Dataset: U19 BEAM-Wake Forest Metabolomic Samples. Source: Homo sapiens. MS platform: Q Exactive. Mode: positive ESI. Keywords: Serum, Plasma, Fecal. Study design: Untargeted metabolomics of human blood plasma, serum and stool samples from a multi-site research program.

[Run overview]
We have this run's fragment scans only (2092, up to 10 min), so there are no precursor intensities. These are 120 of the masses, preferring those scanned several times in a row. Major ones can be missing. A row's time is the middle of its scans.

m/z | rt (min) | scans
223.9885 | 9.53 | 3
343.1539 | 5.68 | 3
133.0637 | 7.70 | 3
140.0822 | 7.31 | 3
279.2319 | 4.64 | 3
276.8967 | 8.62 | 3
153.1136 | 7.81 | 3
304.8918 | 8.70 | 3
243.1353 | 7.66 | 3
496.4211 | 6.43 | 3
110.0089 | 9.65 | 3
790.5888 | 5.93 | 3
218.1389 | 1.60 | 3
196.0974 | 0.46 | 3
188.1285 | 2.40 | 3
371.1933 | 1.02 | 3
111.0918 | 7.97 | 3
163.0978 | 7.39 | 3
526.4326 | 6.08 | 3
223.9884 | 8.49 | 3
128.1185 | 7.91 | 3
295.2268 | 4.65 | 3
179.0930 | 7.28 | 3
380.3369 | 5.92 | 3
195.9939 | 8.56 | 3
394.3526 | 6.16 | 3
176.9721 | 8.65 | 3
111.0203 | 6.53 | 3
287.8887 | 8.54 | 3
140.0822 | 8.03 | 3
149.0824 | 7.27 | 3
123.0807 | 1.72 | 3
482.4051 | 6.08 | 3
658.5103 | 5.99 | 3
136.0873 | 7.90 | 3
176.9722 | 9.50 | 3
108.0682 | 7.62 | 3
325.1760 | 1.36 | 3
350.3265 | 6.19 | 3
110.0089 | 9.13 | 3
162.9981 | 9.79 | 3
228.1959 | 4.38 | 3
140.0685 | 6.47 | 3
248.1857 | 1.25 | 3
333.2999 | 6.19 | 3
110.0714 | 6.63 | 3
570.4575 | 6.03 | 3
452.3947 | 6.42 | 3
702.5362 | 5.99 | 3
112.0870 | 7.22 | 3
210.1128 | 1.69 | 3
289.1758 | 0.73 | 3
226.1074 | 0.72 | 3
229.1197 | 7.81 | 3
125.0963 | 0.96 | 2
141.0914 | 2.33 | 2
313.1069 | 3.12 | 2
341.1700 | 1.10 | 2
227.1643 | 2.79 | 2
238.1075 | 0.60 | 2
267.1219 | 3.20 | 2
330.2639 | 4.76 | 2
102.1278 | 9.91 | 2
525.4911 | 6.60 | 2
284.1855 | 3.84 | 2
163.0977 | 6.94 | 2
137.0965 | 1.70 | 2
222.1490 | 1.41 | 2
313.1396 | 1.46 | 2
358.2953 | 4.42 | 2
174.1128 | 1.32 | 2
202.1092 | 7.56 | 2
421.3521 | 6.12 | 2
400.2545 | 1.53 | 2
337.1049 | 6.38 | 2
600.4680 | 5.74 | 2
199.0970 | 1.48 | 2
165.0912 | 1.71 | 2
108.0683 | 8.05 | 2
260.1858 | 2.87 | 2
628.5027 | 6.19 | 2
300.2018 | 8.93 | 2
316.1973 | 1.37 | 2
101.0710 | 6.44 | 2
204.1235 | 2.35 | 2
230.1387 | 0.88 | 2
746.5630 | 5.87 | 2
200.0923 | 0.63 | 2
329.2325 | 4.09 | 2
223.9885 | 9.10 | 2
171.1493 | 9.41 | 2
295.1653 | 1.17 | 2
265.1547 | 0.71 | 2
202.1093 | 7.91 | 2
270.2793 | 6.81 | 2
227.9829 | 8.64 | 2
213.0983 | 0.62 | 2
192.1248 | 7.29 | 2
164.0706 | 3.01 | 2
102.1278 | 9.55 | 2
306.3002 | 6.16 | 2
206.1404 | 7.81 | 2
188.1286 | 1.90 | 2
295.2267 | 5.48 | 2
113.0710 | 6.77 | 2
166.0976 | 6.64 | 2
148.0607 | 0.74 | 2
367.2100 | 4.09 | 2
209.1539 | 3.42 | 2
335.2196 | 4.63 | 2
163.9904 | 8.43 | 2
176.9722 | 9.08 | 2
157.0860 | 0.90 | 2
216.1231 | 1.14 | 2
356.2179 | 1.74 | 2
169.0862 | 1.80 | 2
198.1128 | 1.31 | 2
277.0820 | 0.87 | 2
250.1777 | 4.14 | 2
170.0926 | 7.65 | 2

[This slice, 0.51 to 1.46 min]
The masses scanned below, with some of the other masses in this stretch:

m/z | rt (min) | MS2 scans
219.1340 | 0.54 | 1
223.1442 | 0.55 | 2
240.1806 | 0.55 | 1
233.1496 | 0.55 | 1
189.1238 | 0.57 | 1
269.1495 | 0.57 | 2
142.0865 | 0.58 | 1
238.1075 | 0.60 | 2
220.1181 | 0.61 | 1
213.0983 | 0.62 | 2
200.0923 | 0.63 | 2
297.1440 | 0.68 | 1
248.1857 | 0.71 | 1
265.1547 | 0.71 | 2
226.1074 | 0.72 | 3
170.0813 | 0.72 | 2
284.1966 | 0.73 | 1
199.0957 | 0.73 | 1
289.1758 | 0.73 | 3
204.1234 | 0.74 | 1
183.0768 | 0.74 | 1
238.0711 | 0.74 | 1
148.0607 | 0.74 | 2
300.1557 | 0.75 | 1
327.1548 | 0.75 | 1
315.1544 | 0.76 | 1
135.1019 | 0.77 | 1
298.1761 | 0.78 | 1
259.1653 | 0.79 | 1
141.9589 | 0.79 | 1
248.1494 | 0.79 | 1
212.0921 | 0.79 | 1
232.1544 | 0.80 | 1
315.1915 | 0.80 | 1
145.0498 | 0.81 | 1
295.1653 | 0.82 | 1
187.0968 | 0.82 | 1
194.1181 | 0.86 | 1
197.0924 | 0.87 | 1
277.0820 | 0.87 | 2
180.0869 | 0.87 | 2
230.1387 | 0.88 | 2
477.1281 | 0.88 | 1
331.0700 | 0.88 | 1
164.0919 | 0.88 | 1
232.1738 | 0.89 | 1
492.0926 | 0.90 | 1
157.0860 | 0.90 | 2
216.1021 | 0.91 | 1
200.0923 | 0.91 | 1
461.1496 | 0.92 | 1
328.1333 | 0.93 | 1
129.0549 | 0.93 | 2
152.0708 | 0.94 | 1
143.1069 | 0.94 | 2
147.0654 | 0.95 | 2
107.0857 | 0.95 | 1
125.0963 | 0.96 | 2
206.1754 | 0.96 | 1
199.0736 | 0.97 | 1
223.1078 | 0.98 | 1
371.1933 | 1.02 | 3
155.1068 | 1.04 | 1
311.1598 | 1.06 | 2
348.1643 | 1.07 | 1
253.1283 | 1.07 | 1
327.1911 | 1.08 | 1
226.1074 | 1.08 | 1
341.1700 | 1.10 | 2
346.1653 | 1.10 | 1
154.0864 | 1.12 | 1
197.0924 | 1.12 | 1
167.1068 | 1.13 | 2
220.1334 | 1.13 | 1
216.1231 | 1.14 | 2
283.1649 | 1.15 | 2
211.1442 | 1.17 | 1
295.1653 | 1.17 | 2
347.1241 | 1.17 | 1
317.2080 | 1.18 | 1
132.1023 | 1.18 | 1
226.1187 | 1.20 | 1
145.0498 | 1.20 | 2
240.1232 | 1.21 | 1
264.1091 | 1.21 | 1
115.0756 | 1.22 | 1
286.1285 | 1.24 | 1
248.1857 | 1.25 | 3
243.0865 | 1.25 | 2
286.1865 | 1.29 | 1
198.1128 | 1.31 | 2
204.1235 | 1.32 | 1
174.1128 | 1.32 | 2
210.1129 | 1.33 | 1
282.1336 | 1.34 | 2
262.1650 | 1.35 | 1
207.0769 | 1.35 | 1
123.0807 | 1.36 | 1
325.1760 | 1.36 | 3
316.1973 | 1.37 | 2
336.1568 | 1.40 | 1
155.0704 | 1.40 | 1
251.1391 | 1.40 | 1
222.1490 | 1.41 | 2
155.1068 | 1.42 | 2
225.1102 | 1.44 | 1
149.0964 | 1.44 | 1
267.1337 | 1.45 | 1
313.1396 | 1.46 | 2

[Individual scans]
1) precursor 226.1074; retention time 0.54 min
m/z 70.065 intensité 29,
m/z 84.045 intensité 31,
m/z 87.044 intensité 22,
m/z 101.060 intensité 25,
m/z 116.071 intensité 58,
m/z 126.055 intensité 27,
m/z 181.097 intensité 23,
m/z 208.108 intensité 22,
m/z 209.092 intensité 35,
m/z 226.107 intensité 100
Ion C11H16NO4+, likely [M+H]+ of C11H15NO4; structure open.
Annotated peaks: 226.107 = precursor; 126.055 = C6H8NO2+; 116.071 = C5H10NO2+; 101.060 = C5H9O2+; 87.044 = C4H7O2+; 84.045 = C4H6NO+; 70.065 = C4H8N+

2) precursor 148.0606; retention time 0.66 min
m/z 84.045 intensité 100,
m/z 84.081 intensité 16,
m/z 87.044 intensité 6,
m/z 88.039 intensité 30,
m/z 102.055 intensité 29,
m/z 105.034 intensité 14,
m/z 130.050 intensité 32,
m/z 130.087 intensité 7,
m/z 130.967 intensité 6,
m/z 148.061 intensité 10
[M+H]+ of C5H9NO4: glutamic acid, NC(CCC(=O)O)C(=O)O. Likely class: Carboxylic acids and derivatives.
Possible structures for C5H9NO4 [M+H]+ (probability): glutamic acid, NC(CCC(=O)O)C(=O)O 0.93; other 0.07
Annotated peaks: 148.061 = precursor; 130.050 = C5H8NO3+ (H2O lost); 102.055 = C4H8NO2+ (CH2O2 lost); 88.039 = C3H6NO2+ (C2H4O2 lost); 87.044 = C4H7O2+ (CH3NO2 lost); 84.045 = C4H6NO+ (CH2O2 + H2O lost)

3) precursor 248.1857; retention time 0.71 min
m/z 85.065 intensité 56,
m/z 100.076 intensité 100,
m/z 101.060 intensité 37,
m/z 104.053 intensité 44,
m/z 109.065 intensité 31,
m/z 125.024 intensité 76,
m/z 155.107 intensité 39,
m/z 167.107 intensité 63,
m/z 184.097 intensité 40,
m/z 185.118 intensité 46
Tentative composition C12H26NO4+.
Annotated peaks: 185.118 = C10H17O3+; 167.107 = C10H15O2+; 155.107 = C9H15O2+; 109.065 = C7H9O+; 101.060 = C5H9O2+; 85.065 = C5H9O+

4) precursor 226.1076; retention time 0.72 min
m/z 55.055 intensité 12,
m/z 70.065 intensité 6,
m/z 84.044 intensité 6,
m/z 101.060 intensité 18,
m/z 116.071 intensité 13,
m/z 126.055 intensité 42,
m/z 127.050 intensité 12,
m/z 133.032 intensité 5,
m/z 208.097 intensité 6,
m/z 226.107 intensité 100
Ion C11H16NO4+, likely [M+H]+ of C11H15NO4; structure open.
Possible structures for C11H15NO4 [M+H]+ (probability): 5-(3-hydroxy-2-methyl-4-oxo-1-pyridinyl)pentanoic acid, Cc1c(O)c(=O)ccn1CCCCC(=O)O 0.17; Cc1cc(O)cc(=O)n1CCCCC(=O)O (in silico) 0.06; other 0.77
Annotated peaks: 226.107 = precursor; 208.097 = C11H14NO3+ (H2O lost); 126.055 = C6H8NO2+; 116.071 = C5H10NO2+; 101.060 = C5H9O2+; 84.044 = C4H6NO+; 70.065 = C4H8N+; 55.055 = C4H7+

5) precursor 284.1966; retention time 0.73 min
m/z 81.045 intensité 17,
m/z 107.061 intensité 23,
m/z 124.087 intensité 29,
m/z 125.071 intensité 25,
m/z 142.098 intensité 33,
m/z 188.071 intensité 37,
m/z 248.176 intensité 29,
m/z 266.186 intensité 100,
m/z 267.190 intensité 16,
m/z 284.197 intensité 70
Ion C14H26N3O3+, likely [M+H]+ of C14H25N3O3; structure open.
Annotated peaks: 284.197 = precursor; 266.186 = C14H24N3O2+ (H2O lost); 248.176 = C14H22N3O+ (2 H2O lost); 142.098 = C6H12N3O+; 125.071 = C6H9N2O+; 124.087 = C6H10N3+; 107.061 = C6H7N2+; 81.045 = C4H5N2+

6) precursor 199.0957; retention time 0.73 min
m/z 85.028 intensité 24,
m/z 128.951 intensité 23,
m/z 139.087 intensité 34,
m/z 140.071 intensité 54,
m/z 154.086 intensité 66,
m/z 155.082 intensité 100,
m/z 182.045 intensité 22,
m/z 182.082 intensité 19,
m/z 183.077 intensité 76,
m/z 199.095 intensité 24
Tentative composition C10H15O4+. A better scan would help confirm this. Some main peaks are unassigned, so the spectrum may be mixed.

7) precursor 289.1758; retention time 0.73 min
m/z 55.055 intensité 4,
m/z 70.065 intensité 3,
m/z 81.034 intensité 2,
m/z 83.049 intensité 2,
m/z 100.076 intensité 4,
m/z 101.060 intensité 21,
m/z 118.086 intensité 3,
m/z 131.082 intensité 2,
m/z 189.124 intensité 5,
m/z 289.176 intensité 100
Composition C13H25N2O5+; not identified further.
Annotated peaks: 289.176 = precursor; 189.124 = C8H17N2O3+; 131.082 = C5H11N2O2+; 118.086 = C5H12NO2+; 101.060 = C5H9O2+; 100.076 = C5H10NO+; 83.049 = C5H7O+; 81.034 = C5H5O+; 70.065 = C4H8N+; 55.055 = C4H7+

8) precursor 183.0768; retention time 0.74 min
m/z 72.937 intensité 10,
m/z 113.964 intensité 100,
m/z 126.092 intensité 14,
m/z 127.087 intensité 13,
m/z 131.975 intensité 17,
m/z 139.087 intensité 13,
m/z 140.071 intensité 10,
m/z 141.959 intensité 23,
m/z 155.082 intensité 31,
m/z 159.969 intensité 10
Tentative composition C8H11N2O3+. This ion alone may not settle the call. Some main peaks are unassigned, so the spectrum may be mixed.

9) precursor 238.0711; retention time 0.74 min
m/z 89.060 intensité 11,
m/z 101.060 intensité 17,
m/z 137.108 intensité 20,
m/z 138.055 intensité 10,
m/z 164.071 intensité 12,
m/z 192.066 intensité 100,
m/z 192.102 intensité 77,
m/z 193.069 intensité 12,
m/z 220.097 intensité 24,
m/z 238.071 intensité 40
Ion C11H12NO5+, likely [M+H]+ of C11H11NO5; structure open.

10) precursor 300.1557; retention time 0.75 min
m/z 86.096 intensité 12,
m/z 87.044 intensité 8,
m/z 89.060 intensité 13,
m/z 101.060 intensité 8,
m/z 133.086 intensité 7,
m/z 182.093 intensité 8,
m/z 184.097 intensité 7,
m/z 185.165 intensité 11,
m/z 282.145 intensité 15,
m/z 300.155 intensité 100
Tentative composition C13H22N3O5+.
Annotated peaks: 300.155 = precursor; 282.145 = C13H20N3O4+ (H2O lost); 185.165 = C10H21N2O+; 184.097 = C9H14NO3+; 182.093 = C8H12N3O2+; 133.086 = C6H13O3+; 101.060 = C5H9O2+; 89.060 = C4H9O2+; 87.044 = C4H7O2+; 86.096 = C5H12N+

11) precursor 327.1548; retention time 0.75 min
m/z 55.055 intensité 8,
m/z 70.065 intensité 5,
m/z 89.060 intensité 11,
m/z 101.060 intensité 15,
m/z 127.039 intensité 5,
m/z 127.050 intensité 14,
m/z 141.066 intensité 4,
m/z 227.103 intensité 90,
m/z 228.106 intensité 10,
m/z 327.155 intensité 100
Tentative composition C15H23N2O6+.
Annotated peaks: 327.155 = precursor; 227.103 = C10H15N2O4+; 141.066 = C6H9N2O2+; 127.050 = C5H7N2O2+; 127.039 = C6H7O3+; 101.060 = C5H9O2+; 89.060 = C4H9O2+; 70.065 = C4H8N+; 55.055 = C4H7+

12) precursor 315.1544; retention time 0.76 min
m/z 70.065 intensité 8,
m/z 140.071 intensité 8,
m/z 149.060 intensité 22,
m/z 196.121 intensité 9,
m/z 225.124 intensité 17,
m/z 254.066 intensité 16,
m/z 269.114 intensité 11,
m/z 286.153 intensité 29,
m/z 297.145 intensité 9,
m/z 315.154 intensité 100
Tentative composition C14H23N2O6+.
Annotated peaks: 315.154 = precursor; 297.145 = C14H21N2O5+ (H2O lost); 286.153 = C13H22N2O5+•; 269.114 = C12H17N2O5+ (C2H6O lost); 225.124 = C11H17N2O3+ (C3H6O3 lost); 196.121 = C10H16N2O2+•; 149.060 = C9H9O2+; 140.071 = C7H10NO2+; 70.065 = C4H8N+

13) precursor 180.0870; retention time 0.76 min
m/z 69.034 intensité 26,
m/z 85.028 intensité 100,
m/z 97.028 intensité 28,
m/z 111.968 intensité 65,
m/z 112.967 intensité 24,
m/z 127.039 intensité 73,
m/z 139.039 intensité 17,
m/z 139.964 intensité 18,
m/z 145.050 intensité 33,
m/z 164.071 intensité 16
Ion C6H14NO5+, likely [M+NH4]+ of C6H10O5; structure open.
Possible structures for C6H10O5 [M+NH4]+ (probability): 1,6-anhydro-b-glucose, OC1C2COC(O2)C(O)C1O 0.13; 3,6-anhydro-galactose, OC1OC2COC(C1O)C2O 0.05; 3-Deoxyglucosone, O=CC(=O)CC(O)C(O)CO 0.04; 2,5-Anhydro-mannose, O=CC1OC(CO)C(O)C1O 0.04; O=CC(O)C(O)C1OC1CO 0.03; other 0.71
Annotated peaks: 145.050 = C6H9O4+ (H2O + NH3 lost); 127.039 = C6H7O3+ (2 H2O + NH3 lost); 97.028 = C5H5O2+; 85.028 = C4H5O2+; 69.034 = C4H5O+

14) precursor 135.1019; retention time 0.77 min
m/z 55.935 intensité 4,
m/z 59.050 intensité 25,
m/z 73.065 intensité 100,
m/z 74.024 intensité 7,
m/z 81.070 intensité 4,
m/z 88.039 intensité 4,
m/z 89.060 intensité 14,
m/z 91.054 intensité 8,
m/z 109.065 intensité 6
Tentatively 2-(2-Ethoxyethoxy)ethanol, CCOCCOCCO or a related isomer (C6H14O3, [M+H]+). Likely class: Organooxygen compounds.
Possible structures for C6H14O3 [M+H]+ (probability): 2-(2-Ethoxyethoxy)ethanol, CCOCCOCCO 0.46; other 0.54
Annotated peaks: 89.060 = C4H9O2+ (C2H6O lost); 81.070 = C6H9+ (3 H2O lost); 73.065 = C4H9O+ (C2H6O2 lost); 59.050 = C3H7O+ (C3H8O2 lost)

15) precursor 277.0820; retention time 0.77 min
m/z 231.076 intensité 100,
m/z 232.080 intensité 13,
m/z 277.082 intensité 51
Ion C13H13N2O5+, likely [M+H]+ of C13H12N2O5; structure open.
Annotated peaks: 277.082 = precursor; 231.076 = C12H11N2O3+ (CH2O2 lost)

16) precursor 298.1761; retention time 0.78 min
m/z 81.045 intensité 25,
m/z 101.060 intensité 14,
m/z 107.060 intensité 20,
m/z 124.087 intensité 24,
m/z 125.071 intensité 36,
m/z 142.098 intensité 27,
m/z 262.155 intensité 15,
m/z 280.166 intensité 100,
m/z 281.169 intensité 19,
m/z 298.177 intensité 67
Ion C14H24N3O4+, likely [M+H]+ of C14H23N3O4; structure open. Likely class: Fatty Acyls.
Possible structures for C14H23N3O4 [M+H]+ (probability): O=C(O)CCCCCCC(=O)NC(CO)Cc1cnc[nH]1 (in silico) 0.20; other 0.80
Annotated peaks: 298.177 = precursor; 280.166 = C14H22N3O3+ (H2O lost); 262.155 = C14H20N3O2+ (2 H2O lost); 142.098 = C6H12N3O+; 125.071 = C6H9N2O+; 124.087 = C6H10N3+; 107.060 = C6H7N2+; 101.060 = C5H9O2+; 81.045 = C4H5N2+

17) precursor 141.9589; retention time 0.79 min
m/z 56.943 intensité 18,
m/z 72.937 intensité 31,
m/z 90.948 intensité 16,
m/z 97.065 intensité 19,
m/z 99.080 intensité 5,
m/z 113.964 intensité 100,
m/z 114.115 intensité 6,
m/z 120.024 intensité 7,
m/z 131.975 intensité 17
Probably not a sample metabolite as such: iron adduct ion, FeC3H4NO2+.

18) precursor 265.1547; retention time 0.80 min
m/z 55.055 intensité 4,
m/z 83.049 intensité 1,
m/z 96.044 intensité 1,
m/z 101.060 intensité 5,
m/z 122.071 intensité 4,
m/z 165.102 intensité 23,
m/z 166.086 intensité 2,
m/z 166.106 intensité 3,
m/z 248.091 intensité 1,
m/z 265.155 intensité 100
Composition C14H21N2O3+; not identified further.
Annotated peaks: 265.155 = precursor; 166.086 = C9H12NO2+ (C5H9NO lost); 165.102 = C9H13N2O+; 101.060 = C5H9O2+; 96.044 = C5H6NO+; 83.049 = C5H7O+; 55.055 = C4H7+

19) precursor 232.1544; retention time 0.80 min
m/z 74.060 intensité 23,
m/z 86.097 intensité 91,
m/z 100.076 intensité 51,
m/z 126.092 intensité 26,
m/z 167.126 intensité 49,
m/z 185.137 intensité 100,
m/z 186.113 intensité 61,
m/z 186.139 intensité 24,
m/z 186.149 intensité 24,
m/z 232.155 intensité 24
Tentative composition C11H22NO4+. Likely class: Carboxylic acids and derivatives.
Annotated peaks: 232.155 = precursor; 186.149 = C10H20NO2+ (CH2O2 lost); 186.113 = C9H16NO3+ (C2H6O lost); 126.092 = C7H12NO+; 100.076 = C5H10NO+; 86.097 = C5H12N+; 74.060 = C3H8NO+

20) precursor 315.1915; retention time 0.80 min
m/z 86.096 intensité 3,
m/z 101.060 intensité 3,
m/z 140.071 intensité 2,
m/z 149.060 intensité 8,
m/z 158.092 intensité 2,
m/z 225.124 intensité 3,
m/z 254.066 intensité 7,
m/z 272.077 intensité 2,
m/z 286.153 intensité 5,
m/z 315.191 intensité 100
Tentative composition C15H27N2O5+. This ion alone may not settle the call.
Annotated peaks: 315.191 = precursor; 286.153 = C13H22N2O5+•; 225.124 = C11H17N2O3+ (C4H10O2 lost); 149.060 = C9H9O2+; 140.071 = C7H10NO2+; 101.060 = C5H9O2+; 86.096 = C5H12N+

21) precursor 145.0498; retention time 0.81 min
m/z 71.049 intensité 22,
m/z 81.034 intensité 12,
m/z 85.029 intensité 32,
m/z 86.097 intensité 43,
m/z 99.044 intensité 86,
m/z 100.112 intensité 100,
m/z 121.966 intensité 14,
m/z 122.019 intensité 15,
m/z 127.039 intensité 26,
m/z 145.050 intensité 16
Mass differences fit H2O to 127.039, CH2O2 to 99.044, C2H4O2 to 85.029, C2H2O3 to 71.049. By mass alone: 127.039 C6H7O3+, 99.044 C5H7O2+, 85.029 C4H5O2+, 81.034 C5H5O+, 71.049 C4H7O+.

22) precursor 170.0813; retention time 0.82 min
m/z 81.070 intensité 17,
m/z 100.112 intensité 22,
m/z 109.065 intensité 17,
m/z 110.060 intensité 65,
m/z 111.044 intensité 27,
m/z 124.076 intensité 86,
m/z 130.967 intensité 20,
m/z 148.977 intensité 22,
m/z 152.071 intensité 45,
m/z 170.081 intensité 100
Composition C8H12NO3+; not identified further.
Annotated peaks: 170.081 = precursor; 152.071 = C8H10NO2+ (H2O lost); 124.076 = C7H10NO+ (CH2O2 lost); 111.044 = C6H7O2+ (C2H5NO lost); 110.060 = C6H8NO+ (C2H4O2 lost); 109.065 = C7H9O+ (CH3NO2 lost); 81.070 = C6H9+ (C2H3NO3 lost)

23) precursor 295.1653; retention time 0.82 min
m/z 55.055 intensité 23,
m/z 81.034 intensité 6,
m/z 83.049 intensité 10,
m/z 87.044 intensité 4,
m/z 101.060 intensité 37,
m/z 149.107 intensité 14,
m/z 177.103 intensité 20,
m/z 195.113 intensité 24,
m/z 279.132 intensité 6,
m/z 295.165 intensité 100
Composition C15H23N2O4+; not identified further.
Annotated peaks: 295.165 = precursor; 195.113 = C10H15N2O2+; 177.103 = C10H13N2O+; 149.107 = C9H13N2+; 101.060 = C5H9O2+; 87.044 = C4H7O2+; 83.049 = C5H7O+; 81.034 = C5H5O+; 55.055 = C4H7+

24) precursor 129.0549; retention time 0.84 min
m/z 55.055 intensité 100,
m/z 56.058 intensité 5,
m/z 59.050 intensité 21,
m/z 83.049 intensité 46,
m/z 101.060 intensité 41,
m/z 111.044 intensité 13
Composition C6H9O3+; not identified further. Likely class: Lactones. Possibly formed in the source.
Annotated peaks: 111.044 = C6H7O2+ (H2O lost); 101.060 = C5H9O2+ (CO lost); 83.049 = C5H7O+ (CH2O2 lost); 59.050 = C3H7O+ (C3H2O2 lost); 55.055 = C4H7+ (C2H2O3 lost)

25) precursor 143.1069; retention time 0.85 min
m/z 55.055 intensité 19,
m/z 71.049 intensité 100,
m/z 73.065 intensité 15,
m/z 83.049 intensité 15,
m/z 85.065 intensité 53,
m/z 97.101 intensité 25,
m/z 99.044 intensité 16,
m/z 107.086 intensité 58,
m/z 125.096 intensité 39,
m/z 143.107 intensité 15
Composition C8H15O2+; not identified further.
Annotated peaks: 143.107 = precursor; 125.096 = C8H13O+ (H2O lost); 107.086 = C8H11+ (2 H2O lost); 99.044 = C5H7O2+ (C3H8 lost); 97.101 = C7H13+ (CH2O2 lost); 85.065 = C5H9O+ (C3H6O lost); 83.049 = C5H7O+ (C3H8O lost); 73.065 = C4H9O+ (C4H6O lost); 71.049 = C4H7O+ (C4H8O lost); 55.055 = C4H7+ (C4H8O2 lost)

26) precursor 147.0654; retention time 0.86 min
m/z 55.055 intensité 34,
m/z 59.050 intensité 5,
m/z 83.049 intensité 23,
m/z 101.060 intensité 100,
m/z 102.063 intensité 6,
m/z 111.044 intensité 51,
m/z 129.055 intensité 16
Level 2: adipic acid | C6H10O4 | [M+H]+ | O=C(O)CCCCC(=O)O. Compound class: Lipids and lipid-like molecules > Fatty Acyls.
Annotated peaks: 129.055 = C6H9O3+ (H2O lost); 111.044 = C6H7O2+ (2 H2O lost); 101.060 = C5H9O2+ (CH2O2 lost); 83.049 = C5H7O+ (CH2O2 + H2O lost); 59.050 = C3H7O+ (C3H4O3 lost); 55.055 = C4H7+ (C2H4O4 lost)

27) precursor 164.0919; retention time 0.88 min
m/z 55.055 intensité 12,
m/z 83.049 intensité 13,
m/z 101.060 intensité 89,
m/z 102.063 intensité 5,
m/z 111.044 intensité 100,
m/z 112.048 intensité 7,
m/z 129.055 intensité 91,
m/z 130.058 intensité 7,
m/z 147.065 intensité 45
Comes out with scan 26, and together they fit one molecule, C6H10O4, as [M+H]+ there and [M+NH4]+ here. The ion is then C6H14NO4+.
Annotated peaks: 147.065 = C6H11O4+ (NH3 lost); 129.055 = C6H9O3+ (H2O + NH3 lost); 111.044 = C6H7O2+ (2 H2O + NH3 lost); 101.060 = C5H9O2+ (CH5NO2 lost); 83.049 = C5H7O+; 55.055 = C4H7+

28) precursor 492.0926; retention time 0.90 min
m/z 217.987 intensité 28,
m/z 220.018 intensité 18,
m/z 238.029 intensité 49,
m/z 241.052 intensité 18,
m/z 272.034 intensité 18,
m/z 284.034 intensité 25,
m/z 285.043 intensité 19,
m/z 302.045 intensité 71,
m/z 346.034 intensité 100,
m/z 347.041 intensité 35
Probably not a sample metabolite as such: iron adduct ion, FeC18H28O12+.

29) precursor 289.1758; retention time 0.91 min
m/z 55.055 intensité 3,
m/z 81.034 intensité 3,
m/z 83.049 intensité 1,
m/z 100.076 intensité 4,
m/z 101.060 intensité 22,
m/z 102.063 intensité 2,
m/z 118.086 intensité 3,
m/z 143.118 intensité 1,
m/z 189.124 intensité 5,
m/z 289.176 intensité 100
Composition C13H25N2O5+; not identified further.
Annotated peaks: 289.176 = precursor; 189.124 = C8H17N2O3+; 143.118 = C7H15N2O+; 118.086 = C5H12NO2+; 101.060 = C5H9O2+; 100.076 = C5H10NO+; 83.049 = C5H7O+; 81.034 = C5H5O+; 55.055 = C4H7+

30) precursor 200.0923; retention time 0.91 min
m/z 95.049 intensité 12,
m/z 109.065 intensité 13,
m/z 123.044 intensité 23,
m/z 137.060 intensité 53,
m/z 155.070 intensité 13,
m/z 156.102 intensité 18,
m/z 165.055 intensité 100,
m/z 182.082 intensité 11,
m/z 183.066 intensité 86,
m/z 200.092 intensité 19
Composition C9H14NO4+; not identified further.
Annotated peaks: 200.092 = precursor; 183.066 = C9H11O4+ (NH3 lost); 182.082 = C9H12NO3+ (H2O lost); 165.055 = C9H9O3+ (H2O + NH3 lost); 156.102 = C8H14NO2+ (CO2 lost); 155.070 = C8H11O3+ (CH3NO lost); 137.060 = C8H9O2+ (CH5NO2 lost); 123.044 = C7H7O2+ (C2H7NO2 lost); 109.065 = C7H9O+ (C2H5NO3 lost); 95.049 = C6H7O+

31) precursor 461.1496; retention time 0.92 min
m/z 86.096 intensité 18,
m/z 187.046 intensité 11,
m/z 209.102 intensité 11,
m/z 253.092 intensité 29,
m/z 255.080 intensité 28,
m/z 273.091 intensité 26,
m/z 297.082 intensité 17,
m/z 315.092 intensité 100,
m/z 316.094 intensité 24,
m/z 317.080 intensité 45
Mass differences fit C6H10O4 to 315.092. By mass alone: 86.096 C5H12N+. Commonly read as 86.096 (leucine or isoleucine immonium), though other structures fit.

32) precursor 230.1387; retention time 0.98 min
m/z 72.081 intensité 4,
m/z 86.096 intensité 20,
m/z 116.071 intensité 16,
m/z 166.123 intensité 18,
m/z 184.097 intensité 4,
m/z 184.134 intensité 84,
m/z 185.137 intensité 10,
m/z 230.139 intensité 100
Ion C11H20NO4+, likely [M+H]+ of C11H19NO4; structure open. Likely class: Carboxylic acids and derivatives.
Annotated peaks: 230.139 = precursor; 184.134 = C10H18NO2+ (CH2O2 lost); 184.097 = C9H14NO3+ (C2H6O lost); 166.123 = C10H16NO+ (CH2O2 + H2O lost); 116.071 = C5H10NO2+; 86.096 = C5H12N+; 72.081 = C4H10N+

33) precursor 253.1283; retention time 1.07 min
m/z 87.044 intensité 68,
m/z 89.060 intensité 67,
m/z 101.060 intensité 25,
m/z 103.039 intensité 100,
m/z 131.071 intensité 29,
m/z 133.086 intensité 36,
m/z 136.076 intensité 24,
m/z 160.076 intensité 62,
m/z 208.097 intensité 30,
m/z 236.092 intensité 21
Ion C10H21O7+, likely [M+H]+ of C10H20O7; structure open.
Annotated peaks: 133.086 = C6H13O3+; 131.071 = C6H11O3+; 103.039 = C4H7O3+; 101.060 = C5H9O2+; 89.060 = C4H9O2+; 87.044 = C4H7O2+

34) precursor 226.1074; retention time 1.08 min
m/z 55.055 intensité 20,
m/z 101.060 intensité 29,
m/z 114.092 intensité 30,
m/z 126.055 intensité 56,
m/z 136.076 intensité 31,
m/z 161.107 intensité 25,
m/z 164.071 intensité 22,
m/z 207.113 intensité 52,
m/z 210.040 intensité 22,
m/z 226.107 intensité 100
Composition C11H16NO4+; not identified further.
Annotated peaks: 226.107 = precursor; 164.071 = C9H10NO2+ (C2H6O2 lost); 136.076 = C8H10NO+ (C3H6O3 lost); 126.055 = C6H8NO2+; 114.092 = C6H12NO+; 101.060 = C5H9O2+; 55.055 = C4H7+

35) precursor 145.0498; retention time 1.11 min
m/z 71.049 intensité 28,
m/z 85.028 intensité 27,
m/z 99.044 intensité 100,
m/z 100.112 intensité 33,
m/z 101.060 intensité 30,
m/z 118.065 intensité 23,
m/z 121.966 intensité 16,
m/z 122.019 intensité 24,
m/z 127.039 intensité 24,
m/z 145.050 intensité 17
Composition C6H9O4+; not identified further.
Annotated peaks: 145.050 = precursor; 127.039 = C6H7O3+ (H2O lost); 101.060 = C5H9O2+ (CO2 lost); 99.044 = C5H7O2+ (CH2O2 lost); 85.028 = C4H5O2+ (C2H4O2 lost); 71.049 = C4H7O+ (C2H2O3 lost)

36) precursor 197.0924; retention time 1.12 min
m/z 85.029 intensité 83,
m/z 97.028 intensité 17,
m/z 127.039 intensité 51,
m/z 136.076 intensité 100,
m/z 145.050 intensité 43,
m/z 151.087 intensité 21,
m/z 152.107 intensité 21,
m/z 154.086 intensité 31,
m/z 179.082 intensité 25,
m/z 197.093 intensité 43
Formula C9H12N2O3 ([M+H]+), rings plus double bonds: 5. No structure assigned.
Annotated peaks: 197.093 = precursor; 179.082 = C9H11N2O2+ (H2O lost); 154.086 = C8H12NO2+ (HNCO lost); 151.087 = C8H11N2O+ (CH2O2 lost); 136.076 = C8H10NO+ (CH3NO2 lost); 127.039 = C6H7O3+ (C3H6N2 lost); 97.028 = C5H5O2+; 85.029 = C4H5O2+

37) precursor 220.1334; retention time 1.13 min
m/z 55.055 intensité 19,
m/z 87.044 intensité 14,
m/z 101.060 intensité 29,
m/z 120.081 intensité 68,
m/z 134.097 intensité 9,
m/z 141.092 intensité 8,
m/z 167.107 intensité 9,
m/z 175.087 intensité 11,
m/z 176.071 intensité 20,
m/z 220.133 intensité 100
Composition C13H18NO2+; not identified further.
Annotated peaks: 220.133 = precursor; 176.071 = C10H10NO2+ (C3H8 lost); 167.107 = C10H15O2+ (C3H3N lost); 141.092 = C8H13O2+ (C5H5N lost); 134.097 = C9H12N+ (C4H6O2 lost); 120.081 = C8H10N+; 101.060 = C5H9O2+; 87.044 = C4H7O2+; 55.055 = C4H7+

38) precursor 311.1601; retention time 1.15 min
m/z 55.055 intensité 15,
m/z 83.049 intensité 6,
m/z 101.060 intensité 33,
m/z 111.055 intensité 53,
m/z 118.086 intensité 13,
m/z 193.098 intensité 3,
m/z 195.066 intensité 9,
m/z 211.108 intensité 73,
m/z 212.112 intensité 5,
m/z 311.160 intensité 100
C15H23N2O5+ fits the precursor's mass; [M+H]+ of C15H22N2O5. Structure not assigned.
Annotated peaks: 311.160 = precursor; 211.108 = C10H15N2O3+; 195.066 = C10H11O4+; 193.098 = C10H13N2O2+; 118.086 = C5H12NO2+; 111.055 = C5H7N2O+; 101.060 = C5H9O2+; 83.049 = C5H7O+; 55.055 = C4H7+

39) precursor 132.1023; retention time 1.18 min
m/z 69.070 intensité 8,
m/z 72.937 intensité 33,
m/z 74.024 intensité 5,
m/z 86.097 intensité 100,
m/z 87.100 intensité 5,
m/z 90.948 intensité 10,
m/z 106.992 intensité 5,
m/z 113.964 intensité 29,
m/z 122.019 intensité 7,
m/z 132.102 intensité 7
Ion C6H14NO2+, likely [M+H]+ of C6H13NO2; structure open. Likely class: Carboxylic acids and derivatives.
Possible structures for C6H13NO2 [M+H]+ (probability): Leucine, CC(C)CC(N)C(=O)O 0.22; Isoleucine, CCC(C)C(N)C(=O)O 0.12; Norleucine, CCCCC(N)C(=O)O 0.05; other 0.61
Annotated peaks: 132.102 = precursor; 86.097 = C5H12N+ (CH2O2 lost); 74.024 = C2H4NO2+ (C4H10 lost); 69.070 = C5H9+ (CH5NO2 lost)

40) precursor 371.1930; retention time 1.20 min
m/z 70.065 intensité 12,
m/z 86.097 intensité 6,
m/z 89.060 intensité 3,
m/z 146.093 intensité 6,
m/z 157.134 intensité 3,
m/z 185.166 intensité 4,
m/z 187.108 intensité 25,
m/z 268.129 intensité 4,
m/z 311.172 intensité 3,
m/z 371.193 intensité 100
Tentative composition C16H27N4O6+.
Annotated peaks: 371.193 = precursor; 311.172 = C14H23N4O4+ (C2H4O2 lost); 268.129 = C12H18N3O4+; 187.108 = C8H15N2O3+; 185.166 = C10H21N2O+; 157.134 = C8H17N2O+; 146.093 = C5H12N3O2+; 89.060 = C4H9O2+; 86.097 = C5H12N+; 70.065 = C4H8N+

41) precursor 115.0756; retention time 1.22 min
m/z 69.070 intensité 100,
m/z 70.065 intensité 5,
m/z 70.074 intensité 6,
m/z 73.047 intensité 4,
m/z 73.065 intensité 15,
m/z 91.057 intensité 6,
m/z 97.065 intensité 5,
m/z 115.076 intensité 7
Appears at about the same time as scan 39, and together they fit one molecule, C6H13NO2, as [M+H]+ there and [M+H-NH3]+ here. The ion is then C6H11O2+.
Possible structures for C6H10O2 [M+H]+ (probability): Caprolactone, O=C1CCCCCO1 0.31; 5-Hexanolide, CC1CCCC(=O)O1 0.05; Gamma-Caprolactone, CCC1CCC(=O)O1 0.04; other 0.60
Annotated peaks: 115.076 = precursor; 97.065 = C6H9O+ (H2O lost); 73.065 = C4H9O+ (C2H2O lost); 69.070 = C5H9+ (CH2O2 lost)

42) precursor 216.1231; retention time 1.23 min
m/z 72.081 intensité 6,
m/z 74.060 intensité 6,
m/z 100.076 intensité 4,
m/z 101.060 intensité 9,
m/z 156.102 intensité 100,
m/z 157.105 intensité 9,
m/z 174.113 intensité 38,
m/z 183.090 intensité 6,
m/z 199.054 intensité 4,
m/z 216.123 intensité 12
Composition C10H18NO4+; not identified further.
Annotated peaks: 216.123 = precursor; 174.113 = C8H16NO3+ (C2H2O lost); 156.102 = C8H14NO2+ (C2H4O2 lost); 101.060 = C5H9O2+; 100.076 = C5H10NO+; 74.060 = C3H8NO+; 72.081 = C4H10N+

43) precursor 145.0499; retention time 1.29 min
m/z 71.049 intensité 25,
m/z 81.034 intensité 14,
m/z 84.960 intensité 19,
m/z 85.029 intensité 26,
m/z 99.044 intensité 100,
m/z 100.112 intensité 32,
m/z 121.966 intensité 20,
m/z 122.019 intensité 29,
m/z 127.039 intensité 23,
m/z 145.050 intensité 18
Composition C6H9O4+; not identified further.
Annotated peaks: 145.050 = precursor; 127.039 = C6H7O3+ (H2O lost); 99.044 = C5H7O2+ (CH2O2 lost); 85.029 = C4H5O2+ (C2H4O2 lost); 81.034 = C5H5O+ (CH2O2 + H2O lost); 71.049 = C4H7O+ (C2H2O3 lost)

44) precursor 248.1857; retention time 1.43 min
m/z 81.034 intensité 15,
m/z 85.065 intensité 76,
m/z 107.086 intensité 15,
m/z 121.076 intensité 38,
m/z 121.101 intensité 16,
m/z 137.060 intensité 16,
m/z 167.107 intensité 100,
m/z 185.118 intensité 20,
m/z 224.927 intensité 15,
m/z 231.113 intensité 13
Ion C12H26NO4+, likely [M+NH4]+ of C12H22O4; structure open.
Annotated peaks: 185.118 = C10H17O3+; 167.107 = C10H15O2+; 121.101 = C9H13+; 107.086 = C8H11+; 85.065 = C5H9O+; 81.034 = C5H5O+

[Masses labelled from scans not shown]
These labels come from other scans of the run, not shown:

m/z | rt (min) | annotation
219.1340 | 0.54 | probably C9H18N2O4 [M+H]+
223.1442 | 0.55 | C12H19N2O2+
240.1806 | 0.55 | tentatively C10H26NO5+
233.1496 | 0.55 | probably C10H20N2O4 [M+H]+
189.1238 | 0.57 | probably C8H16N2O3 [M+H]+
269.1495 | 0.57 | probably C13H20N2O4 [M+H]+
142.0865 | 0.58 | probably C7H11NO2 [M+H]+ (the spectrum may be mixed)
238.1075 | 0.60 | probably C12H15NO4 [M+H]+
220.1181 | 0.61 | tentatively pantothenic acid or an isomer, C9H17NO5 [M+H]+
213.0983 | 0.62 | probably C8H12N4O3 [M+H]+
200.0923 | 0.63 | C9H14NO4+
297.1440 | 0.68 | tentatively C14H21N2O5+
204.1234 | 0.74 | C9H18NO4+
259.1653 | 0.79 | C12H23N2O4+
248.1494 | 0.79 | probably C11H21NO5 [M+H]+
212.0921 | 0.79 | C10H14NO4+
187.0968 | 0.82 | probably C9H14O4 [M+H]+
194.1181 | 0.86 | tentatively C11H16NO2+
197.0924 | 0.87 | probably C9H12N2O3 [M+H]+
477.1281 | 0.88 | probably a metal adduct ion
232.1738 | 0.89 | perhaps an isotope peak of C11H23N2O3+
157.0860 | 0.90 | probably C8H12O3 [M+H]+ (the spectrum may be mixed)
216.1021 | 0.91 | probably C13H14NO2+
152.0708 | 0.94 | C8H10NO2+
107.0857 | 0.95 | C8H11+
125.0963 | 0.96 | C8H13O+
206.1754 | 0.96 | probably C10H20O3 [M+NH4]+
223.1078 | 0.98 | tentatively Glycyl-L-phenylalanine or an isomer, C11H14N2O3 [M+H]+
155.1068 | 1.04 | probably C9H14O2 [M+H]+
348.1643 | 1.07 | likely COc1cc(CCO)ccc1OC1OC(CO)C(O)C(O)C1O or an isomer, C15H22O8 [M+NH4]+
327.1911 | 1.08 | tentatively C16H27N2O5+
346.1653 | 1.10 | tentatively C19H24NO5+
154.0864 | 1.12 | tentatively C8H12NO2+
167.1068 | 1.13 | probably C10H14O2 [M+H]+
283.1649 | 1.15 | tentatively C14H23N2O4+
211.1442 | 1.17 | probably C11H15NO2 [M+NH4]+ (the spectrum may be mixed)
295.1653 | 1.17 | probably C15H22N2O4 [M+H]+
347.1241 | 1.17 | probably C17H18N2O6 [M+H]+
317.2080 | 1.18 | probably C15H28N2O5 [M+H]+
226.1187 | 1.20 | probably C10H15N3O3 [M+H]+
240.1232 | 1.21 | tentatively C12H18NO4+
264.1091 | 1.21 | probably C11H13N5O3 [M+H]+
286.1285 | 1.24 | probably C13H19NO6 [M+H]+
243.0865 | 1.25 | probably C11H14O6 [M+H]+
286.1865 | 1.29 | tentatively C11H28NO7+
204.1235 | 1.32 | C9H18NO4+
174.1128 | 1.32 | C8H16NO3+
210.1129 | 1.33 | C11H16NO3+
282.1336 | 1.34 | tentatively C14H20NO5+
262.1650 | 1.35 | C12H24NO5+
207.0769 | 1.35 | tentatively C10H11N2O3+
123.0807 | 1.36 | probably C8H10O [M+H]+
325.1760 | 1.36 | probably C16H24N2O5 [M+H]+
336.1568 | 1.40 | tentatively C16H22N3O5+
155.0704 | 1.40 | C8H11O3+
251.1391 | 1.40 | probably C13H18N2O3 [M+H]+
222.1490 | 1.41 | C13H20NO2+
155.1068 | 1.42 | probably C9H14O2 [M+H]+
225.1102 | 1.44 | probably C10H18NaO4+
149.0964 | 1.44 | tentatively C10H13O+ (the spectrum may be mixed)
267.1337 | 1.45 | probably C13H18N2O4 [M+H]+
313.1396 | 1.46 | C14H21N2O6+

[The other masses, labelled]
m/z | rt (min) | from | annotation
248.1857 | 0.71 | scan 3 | tentatively C12H26NO4+
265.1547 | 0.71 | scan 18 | C14H21N2O3+
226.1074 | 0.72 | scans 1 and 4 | probably C11H15NO4 [M+H]+
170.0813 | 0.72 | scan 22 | C8H12NO3+
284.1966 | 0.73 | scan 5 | probably C14H25N3O3 [M+H]+
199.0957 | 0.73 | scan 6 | tentatively C10H15O4+ (the spectrum may be mixed)
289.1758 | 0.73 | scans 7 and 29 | C13H25N2O5+
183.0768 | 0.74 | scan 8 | tentatively C8H11N2O3+ (the spectrum may be mixed)
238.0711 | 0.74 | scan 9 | probably C11H11NO5 [M+H]+
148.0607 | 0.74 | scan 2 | glutamic acid, C5H9NO4 [M+H]+
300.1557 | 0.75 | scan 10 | tentatively C13H22N3O5+
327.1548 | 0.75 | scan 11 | tentatively C15H23N2O6+
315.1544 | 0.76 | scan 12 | tentatively C14H23N2O6+
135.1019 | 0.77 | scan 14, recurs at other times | tentatively 2-(2-Ethoxyethoxy)ethanol or an isomer, C6H14O3 [M+H]+, usually a lab contaminant (perhaps background, or a peak's tail)
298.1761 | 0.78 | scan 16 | probably C14H23N3O4 [M+H]+
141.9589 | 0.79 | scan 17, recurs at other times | probably an iron adduct ion (perhaps background, or a peak's tail)
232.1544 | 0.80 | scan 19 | tentatively C11H22NO4+
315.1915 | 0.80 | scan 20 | tentatively C15H27N2O5+
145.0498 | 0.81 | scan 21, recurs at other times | not assigned (perhaps background, or a peak's tail)
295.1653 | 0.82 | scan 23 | C15H23N2O4+
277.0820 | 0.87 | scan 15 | probably C13H12N2O5 [M+H]+
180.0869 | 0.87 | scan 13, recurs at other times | probably C6H10O5 [M+NH4]+ (perhaps background, or a peak's tail)
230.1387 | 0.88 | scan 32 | probably C11H19NO4 [M+H]+
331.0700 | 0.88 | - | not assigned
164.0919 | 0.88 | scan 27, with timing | probably [M+NH4]+ of the molecule that gives 147.0654 (putatively adipic acid)
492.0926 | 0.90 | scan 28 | probably an iron adduct ion
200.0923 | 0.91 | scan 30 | C9H14NO4+
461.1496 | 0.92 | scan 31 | not assigned
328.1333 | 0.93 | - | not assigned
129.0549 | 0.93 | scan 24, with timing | probably [M+H-H2O]+ of the molecule that gives 147.0654 (putatively adipic acid)
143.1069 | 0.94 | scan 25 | C8H15O2+
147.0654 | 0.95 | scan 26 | putatively adipic acid, C6H10O4 [M+H]+
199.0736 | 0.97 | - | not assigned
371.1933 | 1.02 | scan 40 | tentatively C16H27N4O6+
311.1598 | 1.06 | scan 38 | probably C15H22N2O5 [M+H]+
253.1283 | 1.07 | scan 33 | probably C10H20O7 [M+H]+
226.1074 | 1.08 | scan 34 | C11H16NO4+
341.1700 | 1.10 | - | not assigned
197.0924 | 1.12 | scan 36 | probably C9H12N2O3 [M+H]+
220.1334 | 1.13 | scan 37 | C13H18NO2+
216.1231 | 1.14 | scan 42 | C10H18NO4+
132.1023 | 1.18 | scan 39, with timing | probably [M+NH4]+ of the molecule that gives 115.0756 (C6H10O2)
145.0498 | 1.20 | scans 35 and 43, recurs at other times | C6H9O4+ (perhaps background, or a peak's tail)
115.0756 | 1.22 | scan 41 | probably C6H10O2 [M+H]+
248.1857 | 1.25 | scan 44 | probably C12H22O4 [M+NH4]+
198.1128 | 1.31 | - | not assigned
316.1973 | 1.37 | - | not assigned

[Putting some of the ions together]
- At 0.95 min, 3 masses probably come from one molecule, putatively adipic acid (C6H10O4): 147.0654 [M+H]+, 164.0919 [M+NH4]+ and 129.0549 [M+H-H2O]+.
- At 1.22 min, 2 masses probably come from one molecule, C6H10O2: 115.0756 [M+H]+ and 132.1023 [M+NH4]+.